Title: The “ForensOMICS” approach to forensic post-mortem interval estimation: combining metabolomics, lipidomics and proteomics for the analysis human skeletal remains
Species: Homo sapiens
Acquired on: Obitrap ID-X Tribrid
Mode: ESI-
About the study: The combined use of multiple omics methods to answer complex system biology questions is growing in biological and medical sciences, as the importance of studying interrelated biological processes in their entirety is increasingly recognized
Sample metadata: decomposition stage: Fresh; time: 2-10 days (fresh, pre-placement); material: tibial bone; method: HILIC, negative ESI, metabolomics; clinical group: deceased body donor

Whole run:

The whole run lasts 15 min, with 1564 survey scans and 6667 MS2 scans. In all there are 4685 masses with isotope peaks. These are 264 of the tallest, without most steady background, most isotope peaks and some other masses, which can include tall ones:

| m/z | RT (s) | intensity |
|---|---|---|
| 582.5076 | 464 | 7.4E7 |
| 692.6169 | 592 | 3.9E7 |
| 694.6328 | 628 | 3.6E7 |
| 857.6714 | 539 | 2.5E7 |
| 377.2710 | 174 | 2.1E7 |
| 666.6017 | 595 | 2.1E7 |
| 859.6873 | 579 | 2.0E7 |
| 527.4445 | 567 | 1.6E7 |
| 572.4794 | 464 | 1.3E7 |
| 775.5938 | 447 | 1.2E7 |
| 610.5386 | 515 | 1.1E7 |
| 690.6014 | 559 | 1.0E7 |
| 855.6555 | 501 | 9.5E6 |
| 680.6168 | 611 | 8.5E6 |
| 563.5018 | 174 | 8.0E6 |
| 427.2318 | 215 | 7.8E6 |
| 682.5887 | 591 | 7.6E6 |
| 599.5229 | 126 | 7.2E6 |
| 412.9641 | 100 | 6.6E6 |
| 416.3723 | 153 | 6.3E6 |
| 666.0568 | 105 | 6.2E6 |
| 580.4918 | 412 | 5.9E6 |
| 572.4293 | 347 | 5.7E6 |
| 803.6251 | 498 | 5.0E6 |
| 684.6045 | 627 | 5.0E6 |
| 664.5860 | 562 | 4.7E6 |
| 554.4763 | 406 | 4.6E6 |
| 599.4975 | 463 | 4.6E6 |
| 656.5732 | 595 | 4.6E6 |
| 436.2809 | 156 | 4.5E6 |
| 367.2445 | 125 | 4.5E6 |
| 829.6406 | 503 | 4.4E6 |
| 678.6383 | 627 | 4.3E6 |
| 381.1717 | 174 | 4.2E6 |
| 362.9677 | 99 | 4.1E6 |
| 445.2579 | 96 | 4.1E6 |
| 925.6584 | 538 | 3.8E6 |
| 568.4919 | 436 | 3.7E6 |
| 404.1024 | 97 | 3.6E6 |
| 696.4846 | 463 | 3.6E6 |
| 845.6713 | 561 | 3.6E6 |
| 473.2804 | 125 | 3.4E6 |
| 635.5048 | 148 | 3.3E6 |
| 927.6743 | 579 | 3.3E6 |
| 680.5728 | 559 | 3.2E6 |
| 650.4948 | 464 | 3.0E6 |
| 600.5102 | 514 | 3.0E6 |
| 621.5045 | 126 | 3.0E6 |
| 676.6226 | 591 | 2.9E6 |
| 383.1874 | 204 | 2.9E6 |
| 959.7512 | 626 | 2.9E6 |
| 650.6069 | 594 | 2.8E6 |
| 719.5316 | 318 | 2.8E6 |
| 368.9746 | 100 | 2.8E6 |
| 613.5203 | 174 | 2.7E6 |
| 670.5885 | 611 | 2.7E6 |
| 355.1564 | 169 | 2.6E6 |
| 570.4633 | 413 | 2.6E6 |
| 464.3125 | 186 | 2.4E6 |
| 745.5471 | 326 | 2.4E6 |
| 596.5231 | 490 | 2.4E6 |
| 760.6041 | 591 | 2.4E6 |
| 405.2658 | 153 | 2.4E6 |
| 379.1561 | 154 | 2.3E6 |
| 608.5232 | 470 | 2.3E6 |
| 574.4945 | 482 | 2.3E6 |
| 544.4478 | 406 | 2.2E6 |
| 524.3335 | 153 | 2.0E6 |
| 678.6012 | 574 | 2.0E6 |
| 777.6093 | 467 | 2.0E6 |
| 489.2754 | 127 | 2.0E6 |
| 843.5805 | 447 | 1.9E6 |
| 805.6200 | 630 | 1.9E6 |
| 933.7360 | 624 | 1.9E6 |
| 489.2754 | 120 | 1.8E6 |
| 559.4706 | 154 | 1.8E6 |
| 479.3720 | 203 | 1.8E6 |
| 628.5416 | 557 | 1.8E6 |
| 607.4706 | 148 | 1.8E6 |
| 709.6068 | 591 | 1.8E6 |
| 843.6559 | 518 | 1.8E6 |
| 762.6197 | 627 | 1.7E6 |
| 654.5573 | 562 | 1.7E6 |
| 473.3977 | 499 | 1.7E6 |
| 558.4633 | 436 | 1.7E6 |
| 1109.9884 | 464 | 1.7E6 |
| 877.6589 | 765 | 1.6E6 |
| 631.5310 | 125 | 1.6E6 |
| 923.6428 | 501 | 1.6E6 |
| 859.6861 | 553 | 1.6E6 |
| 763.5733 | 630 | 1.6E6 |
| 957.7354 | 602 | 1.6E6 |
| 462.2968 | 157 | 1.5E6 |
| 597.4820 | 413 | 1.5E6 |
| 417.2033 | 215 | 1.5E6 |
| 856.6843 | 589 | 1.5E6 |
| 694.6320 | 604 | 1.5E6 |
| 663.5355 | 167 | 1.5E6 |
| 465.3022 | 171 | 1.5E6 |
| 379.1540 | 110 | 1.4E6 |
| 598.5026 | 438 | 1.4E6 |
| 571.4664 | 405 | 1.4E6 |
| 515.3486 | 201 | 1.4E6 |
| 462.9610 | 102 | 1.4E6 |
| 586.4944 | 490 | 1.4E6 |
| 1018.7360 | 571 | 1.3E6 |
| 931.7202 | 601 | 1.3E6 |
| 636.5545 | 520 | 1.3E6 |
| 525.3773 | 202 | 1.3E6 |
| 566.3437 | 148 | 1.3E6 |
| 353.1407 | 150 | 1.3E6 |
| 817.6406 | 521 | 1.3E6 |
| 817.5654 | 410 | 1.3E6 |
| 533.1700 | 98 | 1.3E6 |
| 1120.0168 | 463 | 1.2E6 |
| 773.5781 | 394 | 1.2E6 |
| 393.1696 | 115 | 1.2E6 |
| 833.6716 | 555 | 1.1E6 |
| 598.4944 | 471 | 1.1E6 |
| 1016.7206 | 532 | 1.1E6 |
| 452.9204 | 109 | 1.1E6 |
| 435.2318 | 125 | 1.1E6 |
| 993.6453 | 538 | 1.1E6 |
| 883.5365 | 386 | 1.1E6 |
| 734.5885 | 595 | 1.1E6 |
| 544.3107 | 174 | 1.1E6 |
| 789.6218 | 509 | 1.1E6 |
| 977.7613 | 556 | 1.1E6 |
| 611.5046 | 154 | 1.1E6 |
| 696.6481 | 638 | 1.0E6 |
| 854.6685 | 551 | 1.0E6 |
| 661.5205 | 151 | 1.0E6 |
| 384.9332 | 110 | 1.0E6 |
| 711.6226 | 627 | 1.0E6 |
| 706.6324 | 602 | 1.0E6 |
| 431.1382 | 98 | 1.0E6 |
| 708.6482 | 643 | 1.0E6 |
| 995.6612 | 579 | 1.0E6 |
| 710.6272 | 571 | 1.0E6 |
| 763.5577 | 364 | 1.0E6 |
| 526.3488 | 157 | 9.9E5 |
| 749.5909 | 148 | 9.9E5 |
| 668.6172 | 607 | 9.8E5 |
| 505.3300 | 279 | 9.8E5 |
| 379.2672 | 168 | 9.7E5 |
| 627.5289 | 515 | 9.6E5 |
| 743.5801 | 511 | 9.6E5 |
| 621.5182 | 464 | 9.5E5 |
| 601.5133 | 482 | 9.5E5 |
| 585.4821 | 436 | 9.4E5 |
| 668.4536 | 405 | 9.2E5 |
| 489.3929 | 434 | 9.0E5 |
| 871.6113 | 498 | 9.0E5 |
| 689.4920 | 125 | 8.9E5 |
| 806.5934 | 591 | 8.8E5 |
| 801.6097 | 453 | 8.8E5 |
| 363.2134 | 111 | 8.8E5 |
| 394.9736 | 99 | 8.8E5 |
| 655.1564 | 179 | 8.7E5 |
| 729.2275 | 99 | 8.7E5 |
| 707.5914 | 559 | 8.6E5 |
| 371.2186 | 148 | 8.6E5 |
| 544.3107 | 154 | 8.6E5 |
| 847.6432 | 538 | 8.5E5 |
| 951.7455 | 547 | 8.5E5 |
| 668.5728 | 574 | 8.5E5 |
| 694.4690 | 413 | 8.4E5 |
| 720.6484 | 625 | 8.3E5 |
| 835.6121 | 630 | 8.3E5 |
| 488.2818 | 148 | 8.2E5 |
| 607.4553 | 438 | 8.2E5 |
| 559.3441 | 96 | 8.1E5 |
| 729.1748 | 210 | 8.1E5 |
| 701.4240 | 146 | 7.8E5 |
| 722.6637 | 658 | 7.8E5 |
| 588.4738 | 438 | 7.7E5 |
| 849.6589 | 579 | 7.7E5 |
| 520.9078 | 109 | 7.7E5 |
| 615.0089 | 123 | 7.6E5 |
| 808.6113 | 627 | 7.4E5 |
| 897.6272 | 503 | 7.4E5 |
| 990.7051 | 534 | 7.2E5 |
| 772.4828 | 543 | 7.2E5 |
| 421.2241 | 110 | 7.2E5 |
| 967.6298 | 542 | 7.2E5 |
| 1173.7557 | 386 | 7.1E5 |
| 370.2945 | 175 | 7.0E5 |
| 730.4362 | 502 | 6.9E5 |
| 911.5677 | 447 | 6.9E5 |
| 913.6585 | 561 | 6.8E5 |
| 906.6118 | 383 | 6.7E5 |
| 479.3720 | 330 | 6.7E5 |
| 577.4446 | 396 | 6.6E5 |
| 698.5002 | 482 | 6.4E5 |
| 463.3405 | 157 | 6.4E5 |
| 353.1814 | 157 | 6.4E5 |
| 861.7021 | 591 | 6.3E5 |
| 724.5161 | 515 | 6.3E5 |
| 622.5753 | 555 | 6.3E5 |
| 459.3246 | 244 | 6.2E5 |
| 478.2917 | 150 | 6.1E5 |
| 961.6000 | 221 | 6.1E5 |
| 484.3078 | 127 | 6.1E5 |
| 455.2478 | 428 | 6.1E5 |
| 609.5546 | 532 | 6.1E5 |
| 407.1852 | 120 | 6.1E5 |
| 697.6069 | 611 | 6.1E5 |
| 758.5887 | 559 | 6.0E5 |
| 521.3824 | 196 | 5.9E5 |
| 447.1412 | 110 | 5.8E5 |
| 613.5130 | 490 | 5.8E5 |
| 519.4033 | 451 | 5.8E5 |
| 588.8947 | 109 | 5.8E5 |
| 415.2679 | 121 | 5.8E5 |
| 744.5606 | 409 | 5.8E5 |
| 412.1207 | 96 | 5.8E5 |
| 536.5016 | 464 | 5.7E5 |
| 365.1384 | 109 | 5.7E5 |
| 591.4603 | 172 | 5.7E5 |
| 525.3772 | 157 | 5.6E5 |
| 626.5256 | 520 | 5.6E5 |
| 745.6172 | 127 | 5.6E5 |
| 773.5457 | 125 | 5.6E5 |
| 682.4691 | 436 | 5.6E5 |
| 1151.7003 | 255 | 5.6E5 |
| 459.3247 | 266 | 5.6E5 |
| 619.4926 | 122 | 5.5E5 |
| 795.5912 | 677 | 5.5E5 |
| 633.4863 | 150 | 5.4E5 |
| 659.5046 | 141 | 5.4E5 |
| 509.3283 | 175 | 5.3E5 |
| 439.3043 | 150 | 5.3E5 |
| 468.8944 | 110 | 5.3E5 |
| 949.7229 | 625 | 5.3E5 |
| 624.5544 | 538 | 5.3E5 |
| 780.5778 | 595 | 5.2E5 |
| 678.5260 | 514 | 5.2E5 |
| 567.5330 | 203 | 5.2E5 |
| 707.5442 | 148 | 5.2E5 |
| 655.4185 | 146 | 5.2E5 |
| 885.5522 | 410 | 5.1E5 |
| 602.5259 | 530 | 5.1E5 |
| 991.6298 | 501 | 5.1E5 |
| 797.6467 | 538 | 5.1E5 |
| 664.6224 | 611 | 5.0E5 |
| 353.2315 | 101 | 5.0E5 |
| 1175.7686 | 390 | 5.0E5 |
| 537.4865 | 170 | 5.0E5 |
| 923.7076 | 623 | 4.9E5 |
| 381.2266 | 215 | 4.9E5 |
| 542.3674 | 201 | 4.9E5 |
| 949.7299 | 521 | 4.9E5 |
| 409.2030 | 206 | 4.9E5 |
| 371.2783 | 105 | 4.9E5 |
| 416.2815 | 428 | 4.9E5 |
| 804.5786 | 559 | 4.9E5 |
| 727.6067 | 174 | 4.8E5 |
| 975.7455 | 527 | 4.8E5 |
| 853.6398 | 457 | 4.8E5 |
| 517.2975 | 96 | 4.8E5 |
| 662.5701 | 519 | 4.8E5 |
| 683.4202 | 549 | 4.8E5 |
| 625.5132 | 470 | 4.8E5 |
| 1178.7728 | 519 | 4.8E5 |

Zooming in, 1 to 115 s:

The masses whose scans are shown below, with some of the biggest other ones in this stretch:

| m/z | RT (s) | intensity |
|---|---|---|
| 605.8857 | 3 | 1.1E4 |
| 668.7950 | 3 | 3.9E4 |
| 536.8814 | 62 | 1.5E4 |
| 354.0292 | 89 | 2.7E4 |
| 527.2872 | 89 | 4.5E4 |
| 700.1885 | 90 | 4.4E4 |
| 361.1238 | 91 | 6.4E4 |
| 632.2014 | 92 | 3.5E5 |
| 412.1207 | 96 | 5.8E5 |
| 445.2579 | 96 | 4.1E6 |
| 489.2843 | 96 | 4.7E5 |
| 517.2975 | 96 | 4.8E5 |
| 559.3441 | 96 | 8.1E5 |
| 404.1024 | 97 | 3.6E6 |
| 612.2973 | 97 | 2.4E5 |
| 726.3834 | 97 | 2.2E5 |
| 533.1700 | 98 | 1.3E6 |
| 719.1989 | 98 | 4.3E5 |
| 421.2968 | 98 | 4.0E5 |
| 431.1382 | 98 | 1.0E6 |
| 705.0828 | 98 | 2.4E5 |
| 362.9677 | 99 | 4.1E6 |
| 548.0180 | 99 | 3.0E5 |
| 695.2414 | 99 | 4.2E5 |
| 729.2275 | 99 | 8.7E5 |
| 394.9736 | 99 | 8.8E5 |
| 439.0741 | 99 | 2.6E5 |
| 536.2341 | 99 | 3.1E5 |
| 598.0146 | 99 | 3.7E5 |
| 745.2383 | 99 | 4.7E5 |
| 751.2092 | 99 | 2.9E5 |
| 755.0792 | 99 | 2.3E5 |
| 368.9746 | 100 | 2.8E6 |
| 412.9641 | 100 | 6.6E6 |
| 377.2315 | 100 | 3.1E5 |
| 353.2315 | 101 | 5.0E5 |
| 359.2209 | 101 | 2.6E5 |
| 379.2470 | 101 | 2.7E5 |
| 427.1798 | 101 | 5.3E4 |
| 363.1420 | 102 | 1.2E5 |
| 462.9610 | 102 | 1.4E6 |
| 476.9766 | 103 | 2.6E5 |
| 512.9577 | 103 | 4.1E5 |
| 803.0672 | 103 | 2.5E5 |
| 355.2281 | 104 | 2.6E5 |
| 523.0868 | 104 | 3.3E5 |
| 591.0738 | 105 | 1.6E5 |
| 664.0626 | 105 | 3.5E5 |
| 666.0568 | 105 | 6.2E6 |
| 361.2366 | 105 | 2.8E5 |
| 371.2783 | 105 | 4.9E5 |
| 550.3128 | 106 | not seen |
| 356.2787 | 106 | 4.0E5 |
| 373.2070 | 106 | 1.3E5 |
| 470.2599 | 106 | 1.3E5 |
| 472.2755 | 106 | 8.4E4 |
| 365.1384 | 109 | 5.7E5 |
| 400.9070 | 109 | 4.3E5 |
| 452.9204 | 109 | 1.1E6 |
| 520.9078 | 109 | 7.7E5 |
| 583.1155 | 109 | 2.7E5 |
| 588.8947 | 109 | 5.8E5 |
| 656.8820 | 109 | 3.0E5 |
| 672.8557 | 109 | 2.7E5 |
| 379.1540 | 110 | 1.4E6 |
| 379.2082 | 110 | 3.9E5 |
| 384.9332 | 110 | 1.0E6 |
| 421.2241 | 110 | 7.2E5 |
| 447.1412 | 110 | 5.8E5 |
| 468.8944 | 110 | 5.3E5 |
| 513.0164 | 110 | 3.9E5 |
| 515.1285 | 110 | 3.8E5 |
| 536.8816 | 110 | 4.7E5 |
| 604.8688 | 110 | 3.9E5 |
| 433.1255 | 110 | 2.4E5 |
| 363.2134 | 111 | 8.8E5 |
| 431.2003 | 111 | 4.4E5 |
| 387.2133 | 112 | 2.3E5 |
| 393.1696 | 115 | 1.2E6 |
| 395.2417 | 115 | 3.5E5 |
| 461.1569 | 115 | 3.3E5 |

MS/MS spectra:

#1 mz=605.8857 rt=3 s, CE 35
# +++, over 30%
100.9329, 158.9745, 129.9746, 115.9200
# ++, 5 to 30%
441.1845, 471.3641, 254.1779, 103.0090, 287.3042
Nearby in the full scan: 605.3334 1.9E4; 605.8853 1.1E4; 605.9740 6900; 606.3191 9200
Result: Reads as inorganic or metal-containing ion. (p = 0.80) The spectrum may be mixed.

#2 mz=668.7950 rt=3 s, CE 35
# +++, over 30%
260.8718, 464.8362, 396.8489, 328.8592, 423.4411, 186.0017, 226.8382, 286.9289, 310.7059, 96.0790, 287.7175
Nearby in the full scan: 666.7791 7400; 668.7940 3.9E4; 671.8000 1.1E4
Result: Reads as inorganic or metal-containing ion. (p = 0.65)

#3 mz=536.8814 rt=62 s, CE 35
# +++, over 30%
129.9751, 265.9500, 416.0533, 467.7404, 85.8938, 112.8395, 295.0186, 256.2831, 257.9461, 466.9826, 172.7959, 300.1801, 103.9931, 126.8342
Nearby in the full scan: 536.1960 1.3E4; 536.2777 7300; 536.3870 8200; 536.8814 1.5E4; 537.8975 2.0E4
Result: Reads as inorganic or metal-containing ion. (p = 0.65) The spectrum may be mixed.

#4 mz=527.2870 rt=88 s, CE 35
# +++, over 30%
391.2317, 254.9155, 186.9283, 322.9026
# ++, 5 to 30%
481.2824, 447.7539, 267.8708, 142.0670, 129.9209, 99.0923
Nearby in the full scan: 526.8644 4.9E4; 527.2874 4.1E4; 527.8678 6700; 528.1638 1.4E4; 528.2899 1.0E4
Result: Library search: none. No formula scored well. The spectrum may be mixed.

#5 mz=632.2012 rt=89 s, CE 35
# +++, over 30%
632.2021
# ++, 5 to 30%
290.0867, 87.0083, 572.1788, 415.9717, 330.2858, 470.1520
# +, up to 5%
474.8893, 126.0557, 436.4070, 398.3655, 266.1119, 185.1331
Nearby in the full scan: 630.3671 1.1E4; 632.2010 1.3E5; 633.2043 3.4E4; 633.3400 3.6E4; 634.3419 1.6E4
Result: Composition C23H38NO19-; not identified further. (p = 0.94).
Peak assignments: m/z 632.2021 C23H38NO19- precursor | m/z 572.1788 C21H34NO17- (loss of C2H4O2) | m/z 470.1520 C17H28NO14- | m/z 290.0867 C11H16NO8- | m/z 185.1331 C14H17- | m/z 126.0557 C6H8NO2- | m/z 87.0083 C3H3O3-

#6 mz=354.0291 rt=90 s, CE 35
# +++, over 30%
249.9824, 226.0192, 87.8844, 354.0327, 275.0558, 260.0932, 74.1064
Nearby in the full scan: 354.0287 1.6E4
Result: Best ion formula, uncertain: C16H14Cl2NO4-. This scan alone may not settle the call. (p = 0.80).
Peak assignments: m/z 354.0327 C16H14Cl2NO4- precursor | m/z 260.0932 C14H14NO4- (loss of C2Cl2) | m/z 249.9824 C12H6Cl2NO- | m/z 226.0192 C11H10Cl2N-

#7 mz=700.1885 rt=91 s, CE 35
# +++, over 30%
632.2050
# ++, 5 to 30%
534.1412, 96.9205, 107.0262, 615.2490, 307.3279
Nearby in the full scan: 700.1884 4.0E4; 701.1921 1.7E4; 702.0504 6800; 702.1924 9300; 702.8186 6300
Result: Best ion formula, uncertain: C24H39NNaO21-. Another ion of the same compound would help confirm this. (p = 0.63)

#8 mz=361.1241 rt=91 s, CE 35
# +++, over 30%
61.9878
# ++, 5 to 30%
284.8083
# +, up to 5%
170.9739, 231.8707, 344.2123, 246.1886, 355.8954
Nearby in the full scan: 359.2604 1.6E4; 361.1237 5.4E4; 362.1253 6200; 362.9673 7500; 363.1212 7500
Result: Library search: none. Ranked ion formulas (unconfirmed): C18H21N2O4S-, score 0.15; C14H21N2O9-, score 0.12.

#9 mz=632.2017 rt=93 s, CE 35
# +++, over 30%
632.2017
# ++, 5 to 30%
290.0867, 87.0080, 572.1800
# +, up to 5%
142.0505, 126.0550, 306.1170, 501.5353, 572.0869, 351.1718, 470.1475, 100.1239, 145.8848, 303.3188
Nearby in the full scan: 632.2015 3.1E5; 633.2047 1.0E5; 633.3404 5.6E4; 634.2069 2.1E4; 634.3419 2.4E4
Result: Composition C23H38NO19-; not identified further. (p = 0.97).
Peak assignments: m/z 632.2017 C23H38NO19- precursor | m/z 572.1800 C21H34NO17- (loss of C2H4O2) | m/z 470.1475 C17H28NO14- | m/z 306.1170 C12H20NO8- | m/z 290.0867 C11H16NO8- | m/z 142.0505 C6H8NO3- | m/z 126.0550 C6H8NO2- | m/z 87.0080 C3H3O3-

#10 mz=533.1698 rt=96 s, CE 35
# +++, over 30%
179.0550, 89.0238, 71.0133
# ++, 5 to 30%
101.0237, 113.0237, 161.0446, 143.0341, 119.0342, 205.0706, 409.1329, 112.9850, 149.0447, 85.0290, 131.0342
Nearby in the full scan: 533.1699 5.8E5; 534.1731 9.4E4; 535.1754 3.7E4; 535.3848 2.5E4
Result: C19H33O17-; most likely C18H32O15 as [M+HCOO]-. No structure assigned. (p = 0.83).
Peak assignments: m/z 409.1329 C16H25O12- | m/z 205.0706 C8H13O6- | m/z 179.0550 C6H11O6- | m/z 161.0446 C6H9O5- | m/z 149.0447 C5H9O5- | m/z 143.0341 C6H7O4- | m/z 131.0342 C5H7O4- | m/z 119.0342 C4H7O4- | m/z 113.0237 C5H5O3- | m/z 101.0237 C4H5O3- | m/z 89.0238 C3H5O3- | m/z 85.0290 C4H5O2- | m/z 71.0133 C3H3O2-
Ranked candidates for C18H32O15 [M+HCOO]-: 7% CC1OC(OC(C=O)C(O)C(OC2OC(CO)C(O)C(O)C2O)C(O)CO)C(O)C(O)C1O | 7% CC1OC(OC(C(O)CO)C(OC2OC(CO)C(O)C(O)C2O)C(O)C=O)C(O)C(O)C1O | 5% Glycan 3-Fucosyllactose, CC1OC(OC2C(O)C(O)OC(CO)C2OC2OC(CO)C(O)C(O)C2O)C(O)C(O)C1O | 3% Glycan B-Trisaccharide, CC1OC(OC(C=O)C(OC2OC(CO)C(O)C(O)C2O)C(O)C(O)CO)C(O)C(O)C1O | 78% other

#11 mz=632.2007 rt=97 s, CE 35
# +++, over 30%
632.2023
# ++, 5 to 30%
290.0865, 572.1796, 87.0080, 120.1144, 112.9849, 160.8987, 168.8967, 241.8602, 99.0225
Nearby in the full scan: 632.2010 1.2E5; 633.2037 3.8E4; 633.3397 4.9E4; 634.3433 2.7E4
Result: Composition C23H38NO19-; not identified further. (p = 0.99).
Peak assignments: m/z 632.2023 C23H38NO19- precursor | m/z 572.1796 C21H34NO17- (loss of C2H4O2) | m/z 290.0865 C11H16NO8- | m/z 87.0080 C3H3O3-

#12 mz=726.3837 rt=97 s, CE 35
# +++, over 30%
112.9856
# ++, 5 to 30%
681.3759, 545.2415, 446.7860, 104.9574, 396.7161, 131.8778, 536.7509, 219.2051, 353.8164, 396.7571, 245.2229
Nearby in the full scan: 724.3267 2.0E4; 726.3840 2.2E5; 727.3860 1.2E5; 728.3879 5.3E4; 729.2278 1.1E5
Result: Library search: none. No formula scored well.

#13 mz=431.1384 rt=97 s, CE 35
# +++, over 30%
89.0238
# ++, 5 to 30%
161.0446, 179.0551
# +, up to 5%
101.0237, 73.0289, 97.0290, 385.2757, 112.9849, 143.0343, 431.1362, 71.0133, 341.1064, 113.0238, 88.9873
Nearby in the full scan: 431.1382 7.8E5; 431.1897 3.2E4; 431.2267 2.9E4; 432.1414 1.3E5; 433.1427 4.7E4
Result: Best ion formula, uncertain: C15H27O14-. (p = 0.64).
Peak assignments: m/z 431.1362 C15H27O14- precursor | m/z 179.0551 C6H11O6- | m/z 161.0446 C6H9O5- | m/z 101.0237 C4H5O3- | m/z 89.0238 C3H5O3-

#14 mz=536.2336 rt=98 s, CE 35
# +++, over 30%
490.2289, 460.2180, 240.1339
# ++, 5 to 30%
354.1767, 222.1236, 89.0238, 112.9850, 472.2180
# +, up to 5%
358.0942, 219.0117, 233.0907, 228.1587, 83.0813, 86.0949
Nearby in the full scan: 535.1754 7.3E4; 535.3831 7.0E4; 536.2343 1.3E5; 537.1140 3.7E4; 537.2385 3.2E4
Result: Composition C24H34N5O9-; not identified further. (p = 1.00).
Peak assignments: m/z 490.2289 C23H32N5O7- (loss of CH2O2) | m/z 472.2180 C23H30N5O6- (loss of CH2O2 + H2O) | m/z 460.2180 C22H30N5O6- (loss of C2H4O3) | m/z 240.1339 C11H18N3O3- | m/z 222.1236 C11H16N3O2- | m/z 89.0238 C3H5O3-

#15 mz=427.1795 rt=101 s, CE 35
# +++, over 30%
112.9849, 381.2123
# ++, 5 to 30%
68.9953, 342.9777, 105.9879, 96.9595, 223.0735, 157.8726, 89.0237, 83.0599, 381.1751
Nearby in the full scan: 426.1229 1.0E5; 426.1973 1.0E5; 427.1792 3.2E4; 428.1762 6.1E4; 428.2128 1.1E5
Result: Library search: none. No formula scored well. The spectrum may be mixed.

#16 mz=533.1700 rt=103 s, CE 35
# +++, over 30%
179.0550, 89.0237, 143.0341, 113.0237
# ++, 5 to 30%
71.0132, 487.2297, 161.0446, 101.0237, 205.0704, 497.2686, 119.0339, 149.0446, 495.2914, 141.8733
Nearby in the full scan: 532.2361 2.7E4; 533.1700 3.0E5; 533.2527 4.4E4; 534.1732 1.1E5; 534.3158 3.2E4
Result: C19H33O17-; most likely C18H32O15 as [M+HCOO]-. No structure assigned. (p = 0.83).
Peak assignments: m/z 205.0704 C8H13O6- | m/z 179.0550 C6H11O6- | m/z 161.0446 C6H9O5- | m/z 149.0446 C5H9O5- | m/z 143.0341 C6H7O4- | m/z 119.0339 C4H7O4- | m/z 113.0237 C5H5O3- | m/z 101.0237 C4H5O3- | m/z 89.0237 C3H5O3- | m/z 71.0132 C3H3O2-
Ranked candidates for C18H32O15 [M+HCOO]-: 7% CC1OC(OC(C=O)C(O)C(OC2OC(CO)C(O)C(O)C2O)C(O)CO)C(O)C(O)C1O | 7% CC1OC(OC(C(O)CO)C(OC2OC(CO)C(O)C(O)C2O)C(O)C=O)C(O)C(O)C1O | 5% Glycan 3-Fucosyllactose, CC1OC(OC2C(O)C(O)OC(CO)C2OC2OC(CO)C(O)C(O)C2O)C(O)C(O)C1O | 3% Glycan B-Trisaccharide, CC1OC(OC(C=O)C(OC2OC(CO)C(O)C(O)C2O)C(O)C(O)CO)C(O)C(O)C1O | 78% other

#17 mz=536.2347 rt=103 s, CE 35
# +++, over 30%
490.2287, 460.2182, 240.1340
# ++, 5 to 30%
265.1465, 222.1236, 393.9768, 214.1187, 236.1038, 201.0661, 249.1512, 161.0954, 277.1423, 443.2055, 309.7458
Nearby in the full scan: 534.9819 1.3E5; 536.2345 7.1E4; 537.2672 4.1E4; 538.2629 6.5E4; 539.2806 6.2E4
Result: Composition C24H34N5O9-; not identified further. (p = 0.96).
Peak assignments: m/z 490.2287 C23H32N5O7- (loss of CH2O2) | m/z 460.2182 C22H30N5O6- (loss of C2H4O3) | m/z 240.1340 C11H18N3O3- | m/z 236.1038 C11H14N3O3- | m/z 222.1236 C11H16N3O2- | m/z 214.1187 C9H16N3O3- | m/z 201.0661 C11H9N2O2-

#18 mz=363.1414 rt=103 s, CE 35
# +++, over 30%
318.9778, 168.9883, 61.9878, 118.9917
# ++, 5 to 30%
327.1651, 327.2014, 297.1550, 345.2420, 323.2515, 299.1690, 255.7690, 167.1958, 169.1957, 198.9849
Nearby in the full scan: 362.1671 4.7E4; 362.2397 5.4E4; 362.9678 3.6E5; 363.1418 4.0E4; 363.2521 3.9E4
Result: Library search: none. No formula scored well. The spectrum may be mixed.

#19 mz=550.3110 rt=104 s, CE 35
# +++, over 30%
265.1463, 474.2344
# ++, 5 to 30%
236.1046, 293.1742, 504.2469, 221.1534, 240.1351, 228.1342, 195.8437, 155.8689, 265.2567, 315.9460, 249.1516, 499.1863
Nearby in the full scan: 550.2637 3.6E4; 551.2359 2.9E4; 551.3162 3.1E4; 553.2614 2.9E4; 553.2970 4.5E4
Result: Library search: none. Ranked ion formulas (unconfirmed): C26H49NO9P-, score 0.17.

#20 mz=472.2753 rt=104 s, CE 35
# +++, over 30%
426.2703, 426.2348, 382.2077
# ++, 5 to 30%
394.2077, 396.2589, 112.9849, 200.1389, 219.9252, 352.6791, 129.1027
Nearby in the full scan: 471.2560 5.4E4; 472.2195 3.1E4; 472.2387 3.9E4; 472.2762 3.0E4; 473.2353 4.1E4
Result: Composition C21H38N5O7-; not identified further. This scan alone may not settle the call. (p = 0.92) The spectrum may be mixed.
Peak assignments: m/z 426.2703 C20H36N5O5- (loss of CH2O2) | m/z 426.2348 C19H32N5O6- (loss of C2H6O) | m/z 396.2589 C19H34N5O4- (loss of C2H4O3) | m/z 394.2077 C18H28N5O5- | m/z 382.2077 C17H28N5O5- (loss of C4H10O2) | m/z 200.1389 C9H18N3O2- | m/z 129.1027 C6H13N2O-

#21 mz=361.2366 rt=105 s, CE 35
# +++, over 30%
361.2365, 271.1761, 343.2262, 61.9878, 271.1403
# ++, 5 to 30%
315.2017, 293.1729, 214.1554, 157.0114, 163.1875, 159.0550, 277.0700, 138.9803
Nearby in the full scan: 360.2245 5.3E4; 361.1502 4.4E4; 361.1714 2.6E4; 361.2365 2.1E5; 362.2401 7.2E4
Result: Composition C22H33O4-; not identified further. This scan alone may not settle the call. Some main peaks are unassigned, so the spectrum may be mixed.

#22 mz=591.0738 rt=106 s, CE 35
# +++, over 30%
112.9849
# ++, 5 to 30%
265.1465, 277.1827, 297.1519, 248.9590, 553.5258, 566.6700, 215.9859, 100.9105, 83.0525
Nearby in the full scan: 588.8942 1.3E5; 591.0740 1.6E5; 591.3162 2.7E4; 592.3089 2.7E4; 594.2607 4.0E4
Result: Reads as inorganic or metal-containing ion. (p = 0.65)

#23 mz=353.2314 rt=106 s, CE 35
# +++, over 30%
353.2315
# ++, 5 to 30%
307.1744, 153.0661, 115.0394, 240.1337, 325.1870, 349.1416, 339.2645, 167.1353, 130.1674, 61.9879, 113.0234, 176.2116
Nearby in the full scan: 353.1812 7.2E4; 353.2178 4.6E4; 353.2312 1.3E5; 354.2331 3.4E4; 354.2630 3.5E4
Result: Composition C20H33O5-; not identified further. This scan alone may not settle the call. The spectrum may be mixed.

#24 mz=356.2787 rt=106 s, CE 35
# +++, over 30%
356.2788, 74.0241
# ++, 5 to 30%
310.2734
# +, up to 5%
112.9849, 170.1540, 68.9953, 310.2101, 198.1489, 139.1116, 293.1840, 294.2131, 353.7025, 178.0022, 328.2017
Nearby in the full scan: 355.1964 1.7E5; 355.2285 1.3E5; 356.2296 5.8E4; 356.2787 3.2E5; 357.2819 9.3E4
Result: Best ion formula, uncertain: C20H38NO4-. (p = 0.61).
Peak assignments: m/z 356.2788 C20H38NO4- precursor | m/z 310.2734 C19H36NO2- (loss of CH2O2) | m/z 198.1489 C11H20NO2- | m/z 170.1540 C10H20NO- | m/z 139.1116 C9H15O- | m/z 74.0241 C2H4NO2-

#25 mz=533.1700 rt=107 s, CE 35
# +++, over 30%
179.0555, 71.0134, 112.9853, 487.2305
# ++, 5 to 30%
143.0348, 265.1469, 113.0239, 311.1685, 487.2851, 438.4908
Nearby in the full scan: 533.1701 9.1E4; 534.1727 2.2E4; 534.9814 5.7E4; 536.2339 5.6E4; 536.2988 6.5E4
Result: C19H33O17-; most likely C18H32O15 as [M+HCOO]-. No structure assigned. This scan alone may not settle the call. (p = 0.79).
Peak assignments: m/z 311.1685 C13H27O8- | m/z 179.0555 C6H11O6- | m/z 143.0348 C6H7O4- | m/z 113.0239 C5H5O3- | m/z 71.0134 C3H3O2-
Ranked candidates for C18H32O15 [M+HCOO]-: 6% CC1OC(OC(C=O)C(O)C(OC2OC(CO)C(O)C(O)C2O)C(O)CO)C(O)C(O)C1O | 5% CC1OC(OC(C(O)CO)C(OC2OC(CO)C(O)C(O)C2O)C(O)C=O)C(O)C(O)C1O | 4% Glycan 3-Fucosyllactose, CC1OC(OC2C(O)C(O)OC(CO)C2OC2OC(CO)C(O)C(O)C2O)C(O)C(O)C1O | 3% Glycan B-Trisaccharide, CC1OC(OC(C=O)C(OC2OC(CO)C(O)C(O)C2O)C(O)C(O)CO)C(O)C(O)C1O | 82% other

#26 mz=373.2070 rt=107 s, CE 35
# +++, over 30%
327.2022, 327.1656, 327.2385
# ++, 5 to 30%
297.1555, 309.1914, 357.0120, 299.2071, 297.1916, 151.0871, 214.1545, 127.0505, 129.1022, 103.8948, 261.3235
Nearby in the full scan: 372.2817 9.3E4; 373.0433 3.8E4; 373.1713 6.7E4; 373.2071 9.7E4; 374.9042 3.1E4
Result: Best ion formula, uncertain: C16H29N4O6-. (p = 0.60) The spectrum may be mixed.
Peak assignments: m/z 327.2022 C15H27N4O4- (loss of CH2O2) | m/z 327.1656 C14H23N4O5- (loss of C2H6O) | m/z 309.1914 C15H25N4O3- (loss of CH2O2 + H2O) | m/z 299.2071 C14H27N4O3- (loss of C2H2O3) | m/z 297.1916 C14H25N4O3- (loss of C2H4O3) | m/z 297.1555 C13H21N4O4- (loss of C3H8O2) | m/z 214.1545 C10H20N3O2- | m/z 151.0871 C8H11N2O- | m/z 129.1022 C6H13N2O- | m/z 127.0505 C5H7N2O2-

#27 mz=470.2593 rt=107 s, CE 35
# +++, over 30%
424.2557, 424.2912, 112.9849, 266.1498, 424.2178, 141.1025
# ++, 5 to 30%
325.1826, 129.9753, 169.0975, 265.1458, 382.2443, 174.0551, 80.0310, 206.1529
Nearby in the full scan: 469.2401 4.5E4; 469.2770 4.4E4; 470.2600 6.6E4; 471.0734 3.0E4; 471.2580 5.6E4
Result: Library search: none. No formula scored well. Precursor loses CH2O2 to 424.2557, C2H6O to 424.2178. The spectrum may be mixed.

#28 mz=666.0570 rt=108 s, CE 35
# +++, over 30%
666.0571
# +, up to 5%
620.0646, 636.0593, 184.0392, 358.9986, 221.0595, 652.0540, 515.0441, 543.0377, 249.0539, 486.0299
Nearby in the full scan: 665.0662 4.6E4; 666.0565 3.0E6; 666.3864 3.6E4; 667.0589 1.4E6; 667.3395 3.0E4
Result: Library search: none. Ranked ion formulas (unconfirmed): C19H25NO23P-, score 0.10.

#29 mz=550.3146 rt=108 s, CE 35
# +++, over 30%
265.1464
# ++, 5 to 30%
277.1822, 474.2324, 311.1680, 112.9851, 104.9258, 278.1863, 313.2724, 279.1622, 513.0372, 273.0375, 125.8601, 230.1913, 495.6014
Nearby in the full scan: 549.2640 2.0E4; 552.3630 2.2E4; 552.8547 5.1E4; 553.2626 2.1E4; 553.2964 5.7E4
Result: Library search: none. Ranked ion formulas (unconfirmed): C26H49NO9P-, score 0.42.

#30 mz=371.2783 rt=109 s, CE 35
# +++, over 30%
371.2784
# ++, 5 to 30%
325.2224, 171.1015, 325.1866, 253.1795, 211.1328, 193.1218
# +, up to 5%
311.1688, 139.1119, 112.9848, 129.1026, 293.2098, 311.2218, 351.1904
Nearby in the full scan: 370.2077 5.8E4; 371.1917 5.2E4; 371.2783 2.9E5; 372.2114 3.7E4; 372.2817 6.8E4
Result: Composition C21H39O5-; not identified further. This scan alone may not settle the call.

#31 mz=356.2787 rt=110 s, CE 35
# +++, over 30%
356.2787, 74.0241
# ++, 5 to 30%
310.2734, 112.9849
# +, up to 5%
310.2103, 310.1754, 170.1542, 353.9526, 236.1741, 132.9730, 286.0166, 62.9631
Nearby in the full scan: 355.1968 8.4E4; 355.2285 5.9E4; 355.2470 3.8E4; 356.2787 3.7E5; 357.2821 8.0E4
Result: Best ion formula, uncertain: C20H38NO4-. This scan alone may not settle the call. (p = 0.72).
Peak assignments: m/z 356.2787 C20H38NO4- precursor | m/z 310.2734 C19H36NO2- (loss of CH2O2) | m/z 170.1542 C10H20NO- | m/z 74.0241 C2H4NO2-

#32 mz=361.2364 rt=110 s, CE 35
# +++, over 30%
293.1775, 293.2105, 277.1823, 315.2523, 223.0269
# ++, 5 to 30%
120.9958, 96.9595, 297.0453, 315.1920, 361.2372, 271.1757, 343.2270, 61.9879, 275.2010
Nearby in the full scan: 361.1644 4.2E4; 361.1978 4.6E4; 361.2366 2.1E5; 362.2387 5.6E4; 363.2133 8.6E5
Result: A weak lead: FA 22:5;O2, C22H34O4, [M-H]-. This scan alone may not settle the call. (p = 0.68).
Peak assignments: m/z 361.2372 C22H33O4- precursor | m/z 343.2270 C22H31O3- (loss of H2O) | m/z 293.2105 C18H29O3- (loss of C4H4O) | m/z 293.1775 C17H25O4- (loss of C5H8) | m/z 277.1823 C17H25O3- (loss of C5H8O) | m/z 275.2010 C18H27O2- (loss of C4H6O2)

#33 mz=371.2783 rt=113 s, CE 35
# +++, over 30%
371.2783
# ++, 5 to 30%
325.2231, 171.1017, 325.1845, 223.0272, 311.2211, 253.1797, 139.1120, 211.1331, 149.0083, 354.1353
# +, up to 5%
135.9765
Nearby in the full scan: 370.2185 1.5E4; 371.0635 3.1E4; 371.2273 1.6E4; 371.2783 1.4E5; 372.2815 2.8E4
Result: Best ion formula, uncertain: C21H39O5-. This scan alone may not settle the call.

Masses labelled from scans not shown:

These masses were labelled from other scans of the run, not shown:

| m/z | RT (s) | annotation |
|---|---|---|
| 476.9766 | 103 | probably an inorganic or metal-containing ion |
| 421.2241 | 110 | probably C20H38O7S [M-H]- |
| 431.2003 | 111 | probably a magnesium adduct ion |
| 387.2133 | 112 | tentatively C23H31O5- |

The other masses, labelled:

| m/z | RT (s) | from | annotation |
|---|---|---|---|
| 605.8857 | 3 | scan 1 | probably an inorganic or metal-containing ion |
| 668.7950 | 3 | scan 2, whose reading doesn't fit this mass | not assigned |
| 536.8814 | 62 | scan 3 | probably an inorganic or metal-containing ion |
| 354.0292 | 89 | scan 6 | tentatively C16H14Cl2NO4- |
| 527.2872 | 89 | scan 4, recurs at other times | not assigned (perhaps background, or a peak's tail) |
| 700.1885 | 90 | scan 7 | tentatively C24H39NNaO21- |
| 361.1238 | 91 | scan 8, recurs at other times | not assigned (perhaps background, or a peak's tail) |
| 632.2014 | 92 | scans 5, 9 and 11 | C23H38NO19- |
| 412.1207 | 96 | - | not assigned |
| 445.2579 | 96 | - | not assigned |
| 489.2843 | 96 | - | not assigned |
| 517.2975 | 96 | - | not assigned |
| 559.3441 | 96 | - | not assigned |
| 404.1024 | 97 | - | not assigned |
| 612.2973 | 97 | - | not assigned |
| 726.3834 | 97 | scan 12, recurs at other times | not assigned (perhaps background, or a peak's tail) |
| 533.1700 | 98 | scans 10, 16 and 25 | probably C18H32O15 [M+HCOO]- |
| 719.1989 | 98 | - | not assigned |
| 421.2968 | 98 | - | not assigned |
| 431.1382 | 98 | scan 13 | tentatively C15H27O14- |
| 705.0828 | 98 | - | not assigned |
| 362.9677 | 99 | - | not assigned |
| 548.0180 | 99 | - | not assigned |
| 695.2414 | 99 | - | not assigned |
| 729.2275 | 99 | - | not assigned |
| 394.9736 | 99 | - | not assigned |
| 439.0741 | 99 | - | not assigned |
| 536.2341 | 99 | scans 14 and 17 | C24H34N5O9- |
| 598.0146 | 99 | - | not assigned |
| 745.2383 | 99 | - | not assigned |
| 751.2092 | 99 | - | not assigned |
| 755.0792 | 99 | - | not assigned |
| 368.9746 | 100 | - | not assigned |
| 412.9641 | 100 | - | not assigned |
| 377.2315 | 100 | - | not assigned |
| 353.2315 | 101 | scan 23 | probably C20H33O5- (the spectrum may be mixed) |
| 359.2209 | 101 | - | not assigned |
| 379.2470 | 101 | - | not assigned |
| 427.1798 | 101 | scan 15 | not assigned |
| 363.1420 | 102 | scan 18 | not assigned |
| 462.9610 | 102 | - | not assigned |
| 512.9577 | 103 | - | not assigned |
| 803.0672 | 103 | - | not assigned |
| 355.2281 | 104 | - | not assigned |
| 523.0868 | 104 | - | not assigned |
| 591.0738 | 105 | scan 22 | probably an inorganic or metal-containing ion |
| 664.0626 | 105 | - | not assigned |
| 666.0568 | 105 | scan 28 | not assigned |
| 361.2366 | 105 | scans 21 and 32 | tentatively FA 22:5;O2, C22H34O4 [M-H]- |
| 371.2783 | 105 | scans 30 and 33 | probably C21H39O5- |
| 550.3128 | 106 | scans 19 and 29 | not assigned |
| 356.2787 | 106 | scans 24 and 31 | tentatively C20H38NO4- |
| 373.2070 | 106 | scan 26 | tentatively C16H29N4O6- (the spectrum may be mixed) |
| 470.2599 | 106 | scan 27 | not assigned |
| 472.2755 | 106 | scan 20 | probably C21H38N5O7- (the spectrum may be mixed) |
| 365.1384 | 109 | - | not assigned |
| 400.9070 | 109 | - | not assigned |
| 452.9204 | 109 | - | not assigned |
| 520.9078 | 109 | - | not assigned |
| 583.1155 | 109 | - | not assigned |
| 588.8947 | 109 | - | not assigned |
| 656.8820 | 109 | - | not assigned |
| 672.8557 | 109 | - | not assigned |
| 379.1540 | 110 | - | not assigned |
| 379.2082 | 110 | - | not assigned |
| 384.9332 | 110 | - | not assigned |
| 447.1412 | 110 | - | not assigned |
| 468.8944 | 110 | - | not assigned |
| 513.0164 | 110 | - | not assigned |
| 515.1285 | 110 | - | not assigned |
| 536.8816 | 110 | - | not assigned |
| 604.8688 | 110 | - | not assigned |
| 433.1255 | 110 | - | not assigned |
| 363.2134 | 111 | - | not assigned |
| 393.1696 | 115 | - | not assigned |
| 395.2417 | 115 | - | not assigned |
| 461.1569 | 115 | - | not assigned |